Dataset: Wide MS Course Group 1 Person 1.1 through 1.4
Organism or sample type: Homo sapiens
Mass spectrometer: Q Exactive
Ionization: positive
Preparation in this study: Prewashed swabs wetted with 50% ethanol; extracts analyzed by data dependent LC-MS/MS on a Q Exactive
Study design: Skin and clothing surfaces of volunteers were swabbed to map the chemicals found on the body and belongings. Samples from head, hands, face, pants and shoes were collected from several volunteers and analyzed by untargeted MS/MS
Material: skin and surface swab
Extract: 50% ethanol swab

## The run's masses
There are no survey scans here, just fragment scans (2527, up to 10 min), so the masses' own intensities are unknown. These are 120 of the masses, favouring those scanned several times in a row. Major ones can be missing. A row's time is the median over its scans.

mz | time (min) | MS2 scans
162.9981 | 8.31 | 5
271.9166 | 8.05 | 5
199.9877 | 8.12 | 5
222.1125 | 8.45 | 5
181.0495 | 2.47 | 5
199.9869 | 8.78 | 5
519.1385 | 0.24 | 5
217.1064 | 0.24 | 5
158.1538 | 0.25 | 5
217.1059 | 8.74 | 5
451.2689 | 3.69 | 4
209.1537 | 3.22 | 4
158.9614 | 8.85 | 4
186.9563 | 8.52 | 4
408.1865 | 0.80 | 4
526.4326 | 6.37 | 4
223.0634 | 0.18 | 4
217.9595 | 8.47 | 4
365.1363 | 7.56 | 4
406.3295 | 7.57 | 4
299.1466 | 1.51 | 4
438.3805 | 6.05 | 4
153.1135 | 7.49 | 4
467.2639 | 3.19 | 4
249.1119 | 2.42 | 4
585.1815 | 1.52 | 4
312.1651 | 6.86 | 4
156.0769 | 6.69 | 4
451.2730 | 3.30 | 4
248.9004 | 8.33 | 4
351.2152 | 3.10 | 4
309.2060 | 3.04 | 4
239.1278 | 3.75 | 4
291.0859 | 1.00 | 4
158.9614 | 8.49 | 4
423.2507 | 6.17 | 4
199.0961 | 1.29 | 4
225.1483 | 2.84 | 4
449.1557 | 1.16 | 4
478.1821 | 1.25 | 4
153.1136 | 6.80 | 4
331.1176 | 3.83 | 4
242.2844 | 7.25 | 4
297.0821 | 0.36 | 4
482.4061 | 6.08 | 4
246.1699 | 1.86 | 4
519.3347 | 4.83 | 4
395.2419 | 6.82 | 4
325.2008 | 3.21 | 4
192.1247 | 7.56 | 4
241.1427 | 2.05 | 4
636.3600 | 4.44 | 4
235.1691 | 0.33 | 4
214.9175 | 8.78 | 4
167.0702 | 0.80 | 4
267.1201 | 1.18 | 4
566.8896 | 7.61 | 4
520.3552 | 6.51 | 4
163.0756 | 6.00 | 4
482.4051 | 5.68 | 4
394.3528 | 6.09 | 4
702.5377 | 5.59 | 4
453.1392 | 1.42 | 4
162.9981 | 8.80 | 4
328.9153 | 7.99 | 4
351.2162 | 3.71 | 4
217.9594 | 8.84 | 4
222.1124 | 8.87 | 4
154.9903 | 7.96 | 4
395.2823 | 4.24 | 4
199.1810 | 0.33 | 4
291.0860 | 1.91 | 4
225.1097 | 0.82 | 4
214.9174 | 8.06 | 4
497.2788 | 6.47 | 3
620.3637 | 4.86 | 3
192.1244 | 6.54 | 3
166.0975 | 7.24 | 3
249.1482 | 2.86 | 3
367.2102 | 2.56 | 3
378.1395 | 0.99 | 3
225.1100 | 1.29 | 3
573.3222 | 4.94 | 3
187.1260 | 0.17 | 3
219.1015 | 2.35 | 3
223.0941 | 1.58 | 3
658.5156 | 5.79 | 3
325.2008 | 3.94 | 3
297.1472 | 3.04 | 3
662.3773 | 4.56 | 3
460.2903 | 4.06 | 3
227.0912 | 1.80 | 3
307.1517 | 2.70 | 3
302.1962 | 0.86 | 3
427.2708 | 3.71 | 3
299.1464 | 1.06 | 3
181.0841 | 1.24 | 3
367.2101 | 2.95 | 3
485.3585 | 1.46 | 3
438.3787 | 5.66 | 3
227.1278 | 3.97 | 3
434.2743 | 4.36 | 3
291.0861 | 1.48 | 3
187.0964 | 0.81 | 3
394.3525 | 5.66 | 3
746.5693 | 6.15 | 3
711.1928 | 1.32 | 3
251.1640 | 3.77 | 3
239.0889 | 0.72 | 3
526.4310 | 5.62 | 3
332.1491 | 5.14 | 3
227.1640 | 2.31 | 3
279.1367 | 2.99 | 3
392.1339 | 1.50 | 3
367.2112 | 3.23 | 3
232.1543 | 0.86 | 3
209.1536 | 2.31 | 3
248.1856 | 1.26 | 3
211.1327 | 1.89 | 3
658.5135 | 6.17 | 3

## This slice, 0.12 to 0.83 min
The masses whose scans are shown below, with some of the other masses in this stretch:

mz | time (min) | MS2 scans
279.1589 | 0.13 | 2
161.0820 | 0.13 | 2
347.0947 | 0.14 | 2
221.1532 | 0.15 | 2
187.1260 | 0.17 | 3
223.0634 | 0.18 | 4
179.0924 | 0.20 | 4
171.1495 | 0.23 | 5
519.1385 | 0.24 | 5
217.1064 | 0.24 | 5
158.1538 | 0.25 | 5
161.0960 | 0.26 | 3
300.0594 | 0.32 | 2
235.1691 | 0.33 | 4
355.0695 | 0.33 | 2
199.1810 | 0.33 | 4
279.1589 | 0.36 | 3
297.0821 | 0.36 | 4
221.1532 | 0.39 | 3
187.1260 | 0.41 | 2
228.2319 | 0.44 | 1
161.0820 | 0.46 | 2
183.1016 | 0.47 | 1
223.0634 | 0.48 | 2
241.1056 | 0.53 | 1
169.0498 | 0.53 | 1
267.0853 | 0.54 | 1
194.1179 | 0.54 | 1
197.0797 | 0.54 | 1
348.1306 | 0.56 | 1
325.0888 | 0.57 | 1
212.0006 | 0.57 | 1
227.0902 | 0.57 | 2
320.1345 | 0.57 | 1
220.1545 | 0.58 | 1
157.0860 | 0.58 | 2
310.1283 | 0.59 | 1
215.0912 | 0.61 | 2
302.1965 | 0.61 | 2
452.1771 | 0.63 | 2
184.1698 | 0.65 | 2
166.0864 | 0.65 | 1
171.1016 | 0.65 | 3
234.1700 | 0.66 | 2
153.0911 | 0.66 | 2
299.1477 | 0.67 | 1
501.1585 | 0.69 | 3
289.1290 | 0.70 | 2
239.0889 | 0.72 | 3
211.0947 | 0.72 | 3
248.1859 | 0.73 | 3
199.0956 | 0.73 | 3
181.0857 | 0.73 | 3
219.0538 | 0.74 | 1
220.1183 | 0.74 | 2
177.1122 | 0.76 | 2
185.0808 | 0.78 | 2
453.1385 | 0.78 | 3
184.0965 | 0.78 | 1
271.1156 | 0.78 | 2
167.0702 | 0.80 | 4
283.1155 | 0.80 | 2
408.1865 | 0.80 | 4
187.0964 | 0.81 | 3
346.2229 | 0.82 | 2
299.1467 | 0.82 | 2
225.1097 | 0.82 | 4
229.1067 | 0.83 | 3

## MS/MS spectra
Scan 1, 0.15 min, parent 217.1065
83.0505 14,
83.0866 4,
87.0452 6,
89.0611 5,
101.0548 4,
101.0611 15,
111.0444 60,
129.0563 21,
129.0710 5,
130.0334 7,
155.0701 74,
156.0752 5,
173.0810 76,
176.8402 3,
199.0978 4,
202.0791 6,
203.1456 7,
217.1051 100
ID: Ion formula probably C9H14N4NaO+. The call may need more than this one scan.

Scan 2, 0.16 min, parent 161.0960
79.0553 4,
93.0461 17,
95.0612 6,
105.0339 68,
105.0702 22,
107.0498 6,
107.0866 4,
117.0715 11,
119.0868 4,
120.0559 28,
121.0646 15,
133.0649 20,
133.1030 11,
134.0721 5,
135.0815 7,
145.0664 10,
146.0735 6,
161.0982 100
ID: Losses from the precursor: C2H4 to 133.0649, C4H8 to 105.0339. Low-mass fragments fit 121.0646 C8H9O+, 120.0559 C6H6N3+, 107.0498 C7H7O+, 105.0702 C8H9+. No formula scored well. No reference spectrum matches.

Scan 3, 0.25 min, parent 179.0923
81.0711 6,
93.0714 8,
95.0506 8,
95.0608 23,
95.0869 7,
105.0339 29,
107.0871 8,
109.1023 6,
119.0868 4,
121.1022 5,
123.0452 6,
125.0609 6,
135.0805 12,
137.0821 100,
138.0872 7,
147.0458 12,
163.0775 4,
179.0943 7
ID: Ion formula probably C8H11N4O+. A better scan would help confirm this.
Peak formulas, by exact mass:
- 179.0943 C8H11N4O+ precursor
- 137.0821 C6H9N4+
- 95.0608 C5H7N2+

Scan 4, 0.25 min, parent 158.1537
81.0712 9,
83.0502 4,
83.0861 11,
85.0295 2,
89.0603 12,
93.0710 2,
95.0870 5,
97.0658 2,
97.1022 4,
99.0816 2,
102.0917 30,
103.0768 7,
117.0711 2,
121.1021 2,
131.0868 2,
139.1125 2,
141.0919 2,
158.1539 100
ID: C9H20NO+; most likely C9H19NO as [M+H]+. No structure assigned.
Peak formulas, by exact mass:
- 158.1539 C9H20NO+ precursor
- 102.0917 C5H12NO+
- 97.1022 C7H13+
- 83.0861 C6H11+
- 83.0502 C5H7O+

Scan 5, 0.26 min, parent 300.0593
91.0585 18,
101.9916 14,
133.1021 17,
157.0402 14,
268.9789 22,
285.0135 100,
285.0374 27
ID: Likely siloxane background ion. A better scan would help confirm this.

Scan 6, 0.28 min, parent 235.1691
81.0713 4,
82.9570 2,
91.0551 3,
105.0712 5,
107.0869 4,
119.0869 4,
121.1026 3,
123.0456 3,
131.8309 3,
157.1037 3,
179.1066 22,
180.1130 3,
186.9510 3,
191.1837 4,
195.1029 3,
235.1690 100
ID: C15H23O2+; most likely C15H22O2 as [M+H]+. No structure assigned.

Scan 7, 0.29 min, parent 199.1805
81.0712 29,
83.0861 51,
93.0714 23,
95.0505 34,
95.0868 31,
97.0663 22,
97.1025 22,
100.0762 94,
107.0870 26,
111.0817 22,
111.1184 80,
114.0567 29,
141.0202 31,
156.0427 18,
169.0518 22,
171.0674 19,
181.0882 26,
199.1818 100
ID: Ion formula probably C11H23N2O+. This ion alone may not settle the call.

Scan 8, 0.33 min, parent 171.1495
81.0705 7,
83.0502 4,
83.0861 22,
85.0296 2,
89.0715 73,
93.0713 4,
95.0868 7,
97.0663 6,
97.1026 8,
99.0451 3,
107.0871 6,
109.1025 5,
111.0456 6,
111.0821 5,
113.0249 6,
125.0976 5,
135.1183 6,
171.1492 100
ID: C9H19N2O+; most likely C9H18N2O as [M+H]+. No structure assigned.
Chance of each structure for C9H18N2O [M+H]+:
- 3-Cyclohexyl-1,1-dimethylurea, CN(C)C(=O)NC1CCCCC1 0.24
- 1-Cyclohexyl-3-ethylurea, CCNC(=O)NC1CCCCC1 0.05
- other 0.71
Peak formulas, by exact mass:
- 171.1492 C9H19N2O+ precursor
- 89.0715 C3H9N2O+
- 83.0861 C6H11+
- 81.0705 C6H9+

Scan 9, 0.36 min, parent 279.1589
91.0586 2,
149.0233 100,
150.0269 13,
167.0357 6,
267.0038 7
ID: Tentatively Dibutyl phthalate, CCCCOC(=O)c1ccccc1C(=O)OCCCC or a related isomer (C16H22O4, [M+H]+). Class: Benzene and substituted derivatives. A better scan would help confirm this.
Peak formulas, by exact mass:
- 149.0233 C8H5O3+

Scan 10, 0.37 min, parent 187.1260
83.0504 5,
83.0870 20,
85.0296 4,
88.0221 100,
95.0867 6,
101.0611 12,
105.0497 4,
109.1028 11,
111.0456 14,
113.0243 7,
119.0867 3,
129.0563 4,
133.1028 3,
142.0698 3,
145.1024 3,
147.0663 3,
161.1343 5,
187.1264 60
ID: Likely 3-cyclohexyl-1,1-dimethylthiourea, CN(C)C(=S)NC1CCCCC1 (C9H18N2S, [M+H]+). A better scan would help confirm this.
Chance of each structure for C9H18N2S [M+H]+:
- 3-cyclohexyl-1,1-dimethylthiourea, CN(C)C(=S)NC1CCCCC1 0.73
- other 0.27
Peak formulas, by exact mass:
- 187.1264 C9H19N2S+ precursor
- 88.0221 C3H6NS+

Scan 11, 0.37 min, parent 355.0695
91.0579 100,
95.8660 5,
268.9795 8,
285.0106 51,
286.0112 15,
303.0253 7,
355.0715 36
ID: Likely siloxane background ion.

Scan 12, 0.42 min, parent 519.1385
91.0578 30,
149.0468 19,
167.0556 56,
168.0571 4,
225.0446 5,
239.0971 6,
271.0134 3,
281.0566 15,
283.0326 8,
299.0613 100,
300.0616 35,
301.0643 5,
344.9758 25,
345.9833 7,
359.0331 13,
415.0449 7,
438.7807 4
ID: Likely siloxane background ion.

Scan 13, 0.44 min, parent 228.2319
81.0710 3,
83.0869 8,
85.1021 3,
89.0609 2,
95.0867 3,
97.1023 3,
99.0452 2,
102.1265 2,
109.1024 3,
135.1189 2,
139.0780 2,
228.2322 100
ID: Ion formula probably C14H30NO+.

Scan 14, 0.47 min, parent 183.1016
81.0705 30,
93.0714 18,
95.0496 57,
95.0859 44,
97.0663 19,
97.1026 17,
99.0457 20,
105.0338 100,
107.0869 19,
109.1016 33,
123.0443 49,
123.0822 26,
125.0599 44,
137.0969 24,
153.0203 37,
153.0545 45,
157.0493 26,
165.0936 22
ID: C10H15O3+; most likely C10H14O3 as [M+H]+. No structure assigned.
Peak formulas, by exact mass:
- 153.0545 C8H9O3+
- 137.0969 C9H13O+
- 125.0599 C7H9O2+
- 123.0443 C7H7O2+
- 109.1016 C8H13+
- 105.0338 C7H5O+
- 95.0859 C7H11+
- 95.0496 C6H7O+
- 81.0705 C6H9+

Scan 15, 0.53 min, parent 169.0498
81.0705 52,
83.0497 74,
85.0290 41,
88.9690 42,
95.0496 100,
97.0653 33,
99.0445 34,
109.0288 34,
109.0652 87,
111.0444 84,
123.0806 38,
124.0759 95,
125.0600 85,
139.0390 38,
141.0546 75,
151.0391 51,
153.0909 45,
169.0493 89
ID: Losses from the precursor: CO to 141.0546, CO2 to 125.0600, C2H2O3 to 95.0496, C3H2O3 to 83.0497. Low-mass fragments fit 141.0546 C7H9O3+, 139.0390 C7H7O3+, 125.0600 C7H9O2+, 111.0444 C6H7O2+, 109.0652 C7H9O+, 109.0288 C6H5O2+, 99.0445 C5H7O2+, 97.0653 C6H9O+, 95.0496 C6H7O+, 85.0290 C4H5O2+, 83.0497 C5H7O+, 81.0705 C6H9+. No formula scored well. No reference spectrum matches.

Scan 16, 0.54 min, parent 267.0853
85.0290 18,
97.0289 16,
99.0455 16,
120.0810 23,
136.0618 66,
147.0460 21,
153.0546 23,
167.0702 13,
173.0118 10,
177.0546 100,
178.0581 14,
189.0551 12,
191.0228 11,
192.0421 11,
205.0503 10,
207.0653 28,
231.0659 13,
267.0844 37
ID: Losses from the precursor: C2H4O2 to 207.0653. Low-mass fragments fit 153.0546 C8H9O3+, 136.0618 C5H6N5+, 120.0810 C8H10N+, 97.0289 C5H5O2+, 85.0290 C4H5O2+. No formula scored well. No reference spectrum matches.

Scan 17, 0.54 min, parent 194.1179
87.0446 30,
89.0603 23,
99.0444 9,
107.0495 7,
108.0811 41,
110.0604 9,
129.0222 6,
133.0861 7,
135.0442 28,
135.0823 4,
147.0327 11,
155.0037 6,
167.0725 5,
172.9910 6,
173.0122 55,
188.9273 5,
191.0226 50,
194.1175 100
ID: C11H16NO2+; most likely C11H15NO2 as [M+H]+. No structure assigned. A better scan would help confirm this.
Peak formulas, by exact mass:
- 194.1175 C11H16NO2+ precursor
- 135.0442 C8H7O2+
- 110.0604 C6H8NO+
- 108.0811 C7H10N+
- 107.0495 C7H7O+
- 99.0444 C5H7O2+
- 87.0446 C4H7O2+

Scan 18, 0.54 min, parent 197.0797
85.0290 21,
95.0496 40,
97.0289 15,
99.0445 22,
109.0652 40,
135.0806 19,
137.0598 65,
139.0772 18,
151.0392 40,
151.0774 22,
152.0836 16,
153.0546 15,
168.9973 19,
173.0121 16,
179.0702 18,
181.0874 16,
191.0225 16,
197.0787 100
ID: Losses from the precursor: H2O to 179.0702, C2H4O2 to 137.0598. Low-mass fragments fit 153.0546 C8H9O3+, 109.0652 C7H9O+, 99.0445 C5H7O2+, 97.0289 C5H5O2+, 95.0496 C6H7O+, 85.0290 C4H5O2+. No formula scored well. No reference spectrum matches.

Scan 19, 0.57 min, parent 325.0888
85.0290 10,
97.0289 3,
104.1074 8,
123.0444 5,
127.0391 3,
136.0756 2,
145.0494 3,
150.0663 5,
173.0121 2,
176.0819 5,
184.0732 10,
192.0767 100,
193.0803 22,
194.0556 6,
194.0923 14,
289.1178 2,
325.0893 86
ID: Ion formula probably C13H18NaO8+.
Peak formulas, by exact mass:
- 325.0893 C13H18NaO8+ precursor
- 123.0444 C7H7O2+
- 85.0290 C4H5O2+

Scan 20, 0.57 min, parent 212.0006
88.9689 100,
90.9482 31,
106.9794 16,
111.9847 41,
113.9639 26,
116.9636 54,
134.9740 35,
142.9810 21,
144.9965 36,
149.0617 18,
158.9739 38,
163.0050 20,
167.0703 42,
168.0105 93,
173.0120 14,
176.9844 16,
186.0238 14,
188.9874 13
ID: Probably not a sample metabolite as such: iron adduct ion, FeC7H10NO3+.

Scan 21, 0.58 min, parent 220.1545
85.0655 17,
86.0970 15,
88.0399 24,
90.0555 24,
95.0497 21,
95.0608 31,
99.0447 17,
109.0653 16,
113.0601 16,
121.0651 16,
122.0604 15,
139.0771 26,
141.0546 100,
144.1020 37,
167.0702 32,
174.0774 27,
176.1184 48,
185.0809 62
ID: Ion formula probably C10H22NO4+. A better scan would help confirm this. Much of the strong signal is not assigned to this ion.

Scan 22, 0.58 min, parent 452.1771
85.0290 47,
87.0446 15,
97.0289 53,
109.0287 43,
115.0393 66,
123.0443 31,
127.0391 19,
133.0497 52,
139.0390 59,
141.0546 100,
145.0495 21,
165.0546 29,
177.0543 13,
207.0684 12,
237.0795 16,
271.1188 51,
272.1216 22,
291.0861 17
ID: Tentatively COc1cc(OC2OC(COC3OCC(O)(CO)C3O)C(O)C(O)C2O)ccc1O or a related isomer (C18H26O12, [M+NH4]+).
Peak formulas, by exact mass:
- 291.0861 C15H15O6+
- 271.1188 C13H19O6+
- 237.0795 C15H11NO2+•
- 207.0684 C14H9NO+•
- 177.0543 C10H9O3+
- 165.0546 C9H9O3+
- 145.0495 C6H9O4+
- 141.0546 C7H9O3+
- 139.0390 C7H7O3+
- 133.0497 C5H9O4+
- 127.0391 C6H7O3+
- 123.0443 C7H7O2+
- 115.0393 C5H7O3+
- 109.0287 C6H5O2+
- 97.0289 C5H5O2+
- 87.0446 C4H7O2+
- 85.0290 C4H5O2+

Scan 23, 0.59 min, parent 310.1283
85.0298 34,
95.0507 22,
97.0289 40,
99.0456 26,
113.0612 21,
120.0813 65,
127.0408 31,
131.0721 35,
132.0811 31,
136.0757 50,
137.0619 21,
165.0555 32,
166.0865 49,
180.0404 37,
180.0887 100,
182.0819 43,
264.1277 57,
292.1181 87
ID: Losses from the precursor: H2O to 292.1181. Low-mass fragments fit 136.0757 C8H10NO+, 132.0811 C9H10N+, 120.0813 C8H10N+, 97.0289 C5H5O2+. No formula scored well. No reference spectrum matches.

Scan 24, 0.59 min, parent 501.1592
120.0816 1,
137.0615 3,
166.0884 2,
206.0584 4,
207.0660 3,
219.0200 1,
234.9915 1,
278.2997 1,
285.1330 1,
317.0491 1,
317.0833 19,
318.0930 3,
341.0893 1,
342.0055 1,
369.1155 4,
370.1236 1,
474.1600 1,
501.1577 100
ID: Tentatively COc1cc(OC)c(OC2OC(COC3OCC(O)(CO)C3O)C(O)C(O)C2O)c(OC)c1 or a related isomer (C20H30O13, [M+Na]+). Class: Organooxygen compounds.
Peak formulas, by exact mass:
- 501.1577 C20H30NaO13+ precursor
- 369.1155 C15H22NaO9+
- 317.0833 C11H18NaO9+
- 317.0491 C10H14NaO10+
- 207.0660 C11H11O4+
- 206.0584 C11H10O4+•

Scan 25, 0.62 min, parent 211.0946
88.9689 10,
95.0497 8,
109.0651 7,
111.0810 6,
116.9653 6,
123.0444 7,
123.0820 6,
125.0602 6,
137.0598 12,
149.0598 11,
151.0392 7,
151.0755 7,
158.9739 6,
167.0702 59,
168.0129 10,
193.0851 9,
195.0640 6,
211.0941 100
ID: Ion formula probably C9H16NaO4+. The call may need more than this one scan.

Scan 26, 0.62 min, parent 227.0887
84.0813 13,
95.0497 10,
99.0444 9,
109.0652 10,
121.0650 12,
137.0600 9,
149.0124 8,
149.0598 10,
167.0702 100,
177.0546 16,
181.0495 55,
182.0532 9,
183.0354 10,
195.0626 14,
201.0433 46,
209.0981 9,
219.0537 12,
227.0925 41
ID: Losses from the precursor: CH4O to 195.0626. Low-mass fragments fit 99.0444 C5H7O2+. No formula scored well. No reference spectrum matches.

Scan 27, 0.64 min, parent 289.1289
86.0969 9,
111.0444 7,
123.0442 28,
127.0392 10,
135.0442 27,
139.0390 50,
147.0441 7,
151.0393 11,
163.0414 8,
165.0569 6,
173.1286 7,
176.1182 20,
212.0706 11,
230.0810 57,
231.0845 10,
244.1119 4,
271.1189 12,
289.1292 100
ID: C14H17N4O3+; most likely C14H16N4O3 as [M+H]+. No structure assigned.
Peak formulas, by exact mass:
- 289.1292 C14H17N4O3+ precursor
- 271.1189 C14H15N4O2+
- 230.0810 C13H12NO3+
- 212.0706 C13H10NO2+
- 176.1182 C10H14N3+
- 165.0569 C12H7N+•
- 151.0393 C8H7O3+
- 147.0441 C9H7O2+
- 139.0390 C7H7O3+
- 135.0442 C8H7O2+
- 127.0392 C6H7O3+
- 123.0442 C7H7O2+
- 111.0444 C6H7O2+
- 86.0969 C5H12N+

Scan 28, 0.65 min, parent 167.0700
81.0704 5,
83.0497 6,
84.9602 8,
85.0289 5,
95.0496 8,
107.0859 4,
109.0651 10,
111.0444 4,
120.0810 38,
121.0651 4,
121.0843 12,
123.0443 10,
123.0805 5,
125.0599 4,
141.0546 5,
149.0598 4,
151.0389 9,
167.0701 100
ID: Losses from the precursor: H2O to 149.0598, C2H2O to 125.0599, CH2O2 to 121.0651, C3H2O3 to 81.0704. Low-mass fragments fit 141.0546 C7H9O3+, 125.0599 C7H9O2+, 123.0443 C7H7O2+, 121.0651 C8H9O+, 111.0444 C6H7O2+, 109.0651 C7H9O+, 107.0859 C8H11+, 95.0496 C6H7O+, 85.0289 C4H5O2+, 83.0497 C5H7O+, 81.0704 C6H9+. No formula scored well. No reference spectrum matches.

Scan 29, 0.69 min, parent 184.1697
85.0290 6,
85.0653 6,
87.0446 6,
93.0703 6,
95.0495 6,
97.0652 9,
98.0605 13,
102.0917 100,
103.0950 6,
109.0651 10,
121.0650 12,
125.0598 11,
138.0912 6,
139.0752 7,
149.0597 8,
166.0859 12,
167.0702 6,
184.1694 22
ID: C11H22NO+; most likely C11H21NO as [M+H]+. No structure assigned.
Peak formulas, by exact mass:
- 184.1694 C11H22NO+ precursor
- 102.0917 C5H12NO+
- 98.0605 C5H8NO+
- 97.0652 C6H9O+
- 95.0495 C6H7O+
- 93.0703 C7H9+
- 85.0653 C5H9O+

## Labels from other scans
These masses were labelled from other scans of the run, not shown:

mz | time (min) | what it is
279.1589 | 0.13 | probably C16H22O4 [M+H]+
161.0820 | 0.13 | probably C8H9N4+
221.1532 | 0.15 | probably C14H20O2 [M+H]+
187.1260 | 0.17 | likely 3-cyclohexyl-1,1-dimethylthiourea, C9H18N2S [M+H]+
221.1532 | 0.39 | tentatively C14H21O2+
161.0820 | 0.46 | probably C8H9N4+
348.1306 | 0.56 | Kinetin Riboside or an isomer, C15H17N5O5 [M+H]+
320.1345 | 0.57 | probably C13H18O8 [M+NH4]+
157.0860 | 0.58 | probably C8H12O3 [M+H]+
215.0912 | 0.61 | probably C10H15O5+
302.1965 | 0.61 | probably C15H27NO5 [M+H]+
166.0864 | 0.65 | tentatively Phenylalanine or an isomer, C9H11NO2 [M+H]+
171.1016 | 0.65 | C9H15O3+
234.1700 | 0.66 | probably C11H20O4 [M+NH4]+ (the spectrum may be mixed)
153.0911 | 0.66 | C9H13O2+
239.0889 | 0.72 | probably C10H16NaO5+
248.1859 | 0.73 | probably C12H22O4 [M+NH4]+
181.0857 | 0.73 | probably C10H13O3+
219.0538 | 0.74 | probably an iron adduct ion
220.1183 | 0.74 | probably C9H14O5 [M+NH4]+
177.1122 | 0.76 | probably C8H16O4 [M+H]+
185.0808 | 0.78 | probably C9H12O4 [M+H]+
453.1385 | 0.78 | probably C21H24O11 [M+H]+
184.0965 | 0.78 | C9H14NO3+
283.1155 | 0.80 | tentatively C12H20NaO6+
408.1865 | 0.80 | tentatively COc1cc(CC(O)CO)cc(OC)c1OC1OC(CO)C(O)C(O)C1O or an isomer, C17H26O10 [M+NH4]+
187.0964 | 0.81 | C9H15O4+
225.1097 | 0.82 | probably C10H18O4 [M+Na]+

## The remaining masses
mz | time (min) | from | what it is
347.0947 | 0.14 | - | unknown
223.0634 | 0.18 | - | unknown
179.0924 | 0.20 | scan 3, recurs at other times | tentatively C8H11N4O+ (perhaps background, or a peak's tail)
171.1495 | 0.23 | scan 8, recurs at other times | probably C9H18N2O [M+H]+ (perhaps background, or a peak's tail)
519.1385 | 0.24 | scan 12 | probably a siloxane background ion
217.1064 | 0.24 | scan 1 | tentatively C9H14N4NaO+
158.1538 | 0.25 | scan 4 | probably C9H19NO [M+H]+
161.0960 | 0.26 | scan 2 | unknown
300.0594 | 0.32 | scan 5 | probably a siloxane background ion
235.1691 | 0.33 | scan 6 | probably C15H22O2 [M+H]+
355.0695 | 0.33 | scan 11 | probably a siloxane background ion
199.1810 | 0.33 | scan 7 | tentatively C11H23N2O+
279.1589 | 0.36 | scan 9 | tentatively Dibutyl phthalate or an isomer, C16H22O4 [M+H]+, usually a lab contaminant
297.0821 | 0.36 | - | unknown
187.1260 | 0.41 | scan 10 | likely 3-cyclohexyl-1,1-dimethylthiourea, C9H18N2S [M+H]+
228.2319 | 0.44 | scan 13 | tentatively C14H30NO+
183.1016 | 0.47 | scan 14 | probably C10H14O3 [M+H]+
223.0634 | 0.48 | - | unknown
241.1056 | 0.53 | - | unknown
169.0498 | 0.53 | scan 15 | unknown
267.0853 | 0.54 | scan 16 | unknown
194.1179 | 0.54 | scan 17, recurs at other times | probably C11H15NO2 [M+H]+ (perhaps background, or a peak's tail)
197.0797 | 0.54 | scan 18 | unknown
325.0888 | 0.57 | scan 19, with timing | probably [M+Na]+ of the molecule that gives 320.1345 (C13H18O8)
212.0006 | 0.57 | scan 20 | probably an iron adduct ion
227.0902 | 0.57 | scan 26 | unknown
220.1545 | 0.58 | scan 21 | tentatively C10H22NO4+ (the spectrum may be mixed)
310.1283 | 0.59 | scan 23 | unknown
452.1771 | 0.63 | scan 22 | tentatively COc1cc(OC2OC(COC3OCC(O)(CO)C3O)C(O)C(O)C2O)ccc1O or an isomer, C18H26O12 [M+NH4]+
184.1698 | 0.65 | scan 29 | probably C11H21NO [M+H]+
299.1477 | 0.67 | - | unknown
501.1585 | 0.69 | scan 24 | tentatively COc1cc(OC)c(OC2OC(COC3OCC(O)(CO)C3O)C(O)C(O)C2O)c(OC)c1 or an isomer, C20H30O13 [M+Na]+
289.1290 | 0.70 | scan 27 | probably C14H16N4O3 [M+H]+
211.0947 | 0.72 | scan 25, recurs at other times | tentatively C9H16NaO4+ (perhaps background, or a peak's tail)
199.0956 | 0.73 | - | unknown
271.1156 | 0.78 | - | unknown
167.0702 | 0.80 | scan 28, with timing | probably [M+H-H2O]+ of the molecule that gives 185.0808 (C9H12O4)
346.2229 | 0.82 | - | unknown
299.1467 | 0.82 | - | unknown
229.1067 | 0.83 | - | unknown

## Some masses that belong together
- At 0.57 min, 2 masses probably come from one molecule, C13H18O8: 320.1345 [M+NH4]+ and 325.0888 [M+Na]+.
- At 0.78 min, 2 masses probably come from one molecule, C9H12O4: 185.0808 [M+H]+ and 167.0702 [M+H-H2O]+.